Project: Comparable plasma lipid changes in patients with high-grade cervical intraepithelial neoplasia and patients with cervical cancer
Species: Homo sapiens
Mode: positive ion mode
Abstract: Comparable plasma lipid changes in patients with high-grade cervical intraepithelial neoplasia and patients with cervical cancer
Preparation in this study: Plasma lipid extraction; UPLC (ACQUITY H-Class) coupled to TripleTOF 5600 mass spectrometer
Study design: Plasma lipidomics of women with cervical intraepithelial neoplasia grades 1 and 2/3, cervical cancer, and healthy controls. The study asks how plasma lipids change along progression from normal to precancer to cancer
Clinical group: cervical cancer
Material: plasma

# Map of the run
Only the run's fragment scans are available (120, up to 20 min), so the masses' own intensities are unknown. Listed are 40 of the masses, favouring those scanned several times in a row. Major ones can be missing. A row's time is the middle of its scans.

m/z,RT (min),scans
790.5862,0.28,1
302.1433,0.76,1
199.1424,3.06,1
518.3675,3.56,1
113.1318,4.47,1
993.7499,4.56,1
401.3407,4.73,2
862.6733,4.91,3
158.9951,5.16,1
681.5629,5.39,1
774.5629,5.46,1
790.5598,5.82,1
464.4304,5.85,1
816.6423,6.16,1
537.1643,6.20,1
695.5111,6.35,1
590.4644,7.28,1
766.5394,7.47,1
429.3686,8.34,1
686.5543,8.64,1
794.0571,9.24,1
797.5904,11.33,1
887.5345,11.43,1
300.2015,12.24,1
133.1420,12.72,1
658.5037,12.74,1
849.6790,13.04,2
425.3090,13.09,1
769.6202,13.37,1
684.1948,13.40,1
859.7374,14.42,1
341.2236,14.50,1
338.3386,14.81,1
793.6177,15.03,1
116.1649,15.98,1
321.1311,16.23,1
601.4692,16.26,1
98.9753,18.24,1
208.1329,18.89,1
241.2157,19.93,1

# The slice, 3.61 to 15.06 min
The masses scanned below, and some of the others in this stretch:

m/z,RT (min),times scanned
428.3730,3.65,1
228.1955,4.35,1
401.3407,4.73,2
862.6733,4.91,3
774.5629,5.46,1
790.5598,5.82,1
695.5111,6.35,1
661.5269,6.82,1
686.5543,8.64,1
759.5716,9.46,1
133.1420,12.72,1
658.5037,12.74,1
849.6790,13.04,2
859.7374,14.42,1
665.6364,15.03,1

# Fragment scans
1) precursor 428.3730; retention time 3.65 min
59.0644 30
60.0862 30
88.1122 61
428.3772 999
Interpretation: Ion formula probably C25H50NO4+. (p = 0.52).
Peaks:
- 428.3772 = C25H50NO4+ precursor
- 88.1122 = C5H14N+

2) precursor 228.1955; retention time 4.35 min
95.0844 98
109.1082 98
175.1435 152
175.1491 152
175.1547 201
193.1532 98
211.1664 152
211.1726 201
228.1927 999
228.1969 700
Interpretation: Ion formula probably C13H26NO2+.

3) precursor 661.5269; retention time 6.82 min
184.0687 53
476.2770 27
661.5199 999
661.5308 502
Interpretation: Ion formula C36H74N2O6P+; adduct and structure open.

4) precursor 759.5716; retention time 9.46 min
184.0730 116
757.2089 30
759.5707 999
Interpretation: Likely the lipid PC 34:2 (C42H80NO8P, [M+H]+). What was isolated is the M+1 isotope of that ion. (p = 0.75)

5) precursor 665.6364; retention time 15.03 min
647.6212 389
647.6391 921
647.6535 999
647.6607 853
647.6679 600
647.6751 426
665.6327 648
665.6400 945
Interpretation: Reads as inorganic or metal-containing ion. (p = 0.65)

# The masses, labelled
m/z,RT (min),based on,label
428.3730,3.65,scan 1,tentatively C25H50NO4+
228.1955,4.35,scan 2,tentatively C13H26NO2+
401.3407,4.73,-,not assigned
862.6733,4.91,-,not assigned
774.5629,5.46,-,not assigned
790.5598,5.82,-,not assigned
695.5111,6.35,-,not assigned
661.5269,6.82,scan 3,probably C36H74N2O6P+
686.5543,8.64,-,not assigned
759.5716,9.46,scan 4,perhaps an isotope peak of C42H81NO8P+
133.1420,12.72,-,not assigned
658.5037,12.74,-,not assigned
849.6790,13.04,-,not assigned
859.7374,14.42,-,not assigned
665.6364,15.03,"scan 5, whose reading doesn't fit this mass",not assigned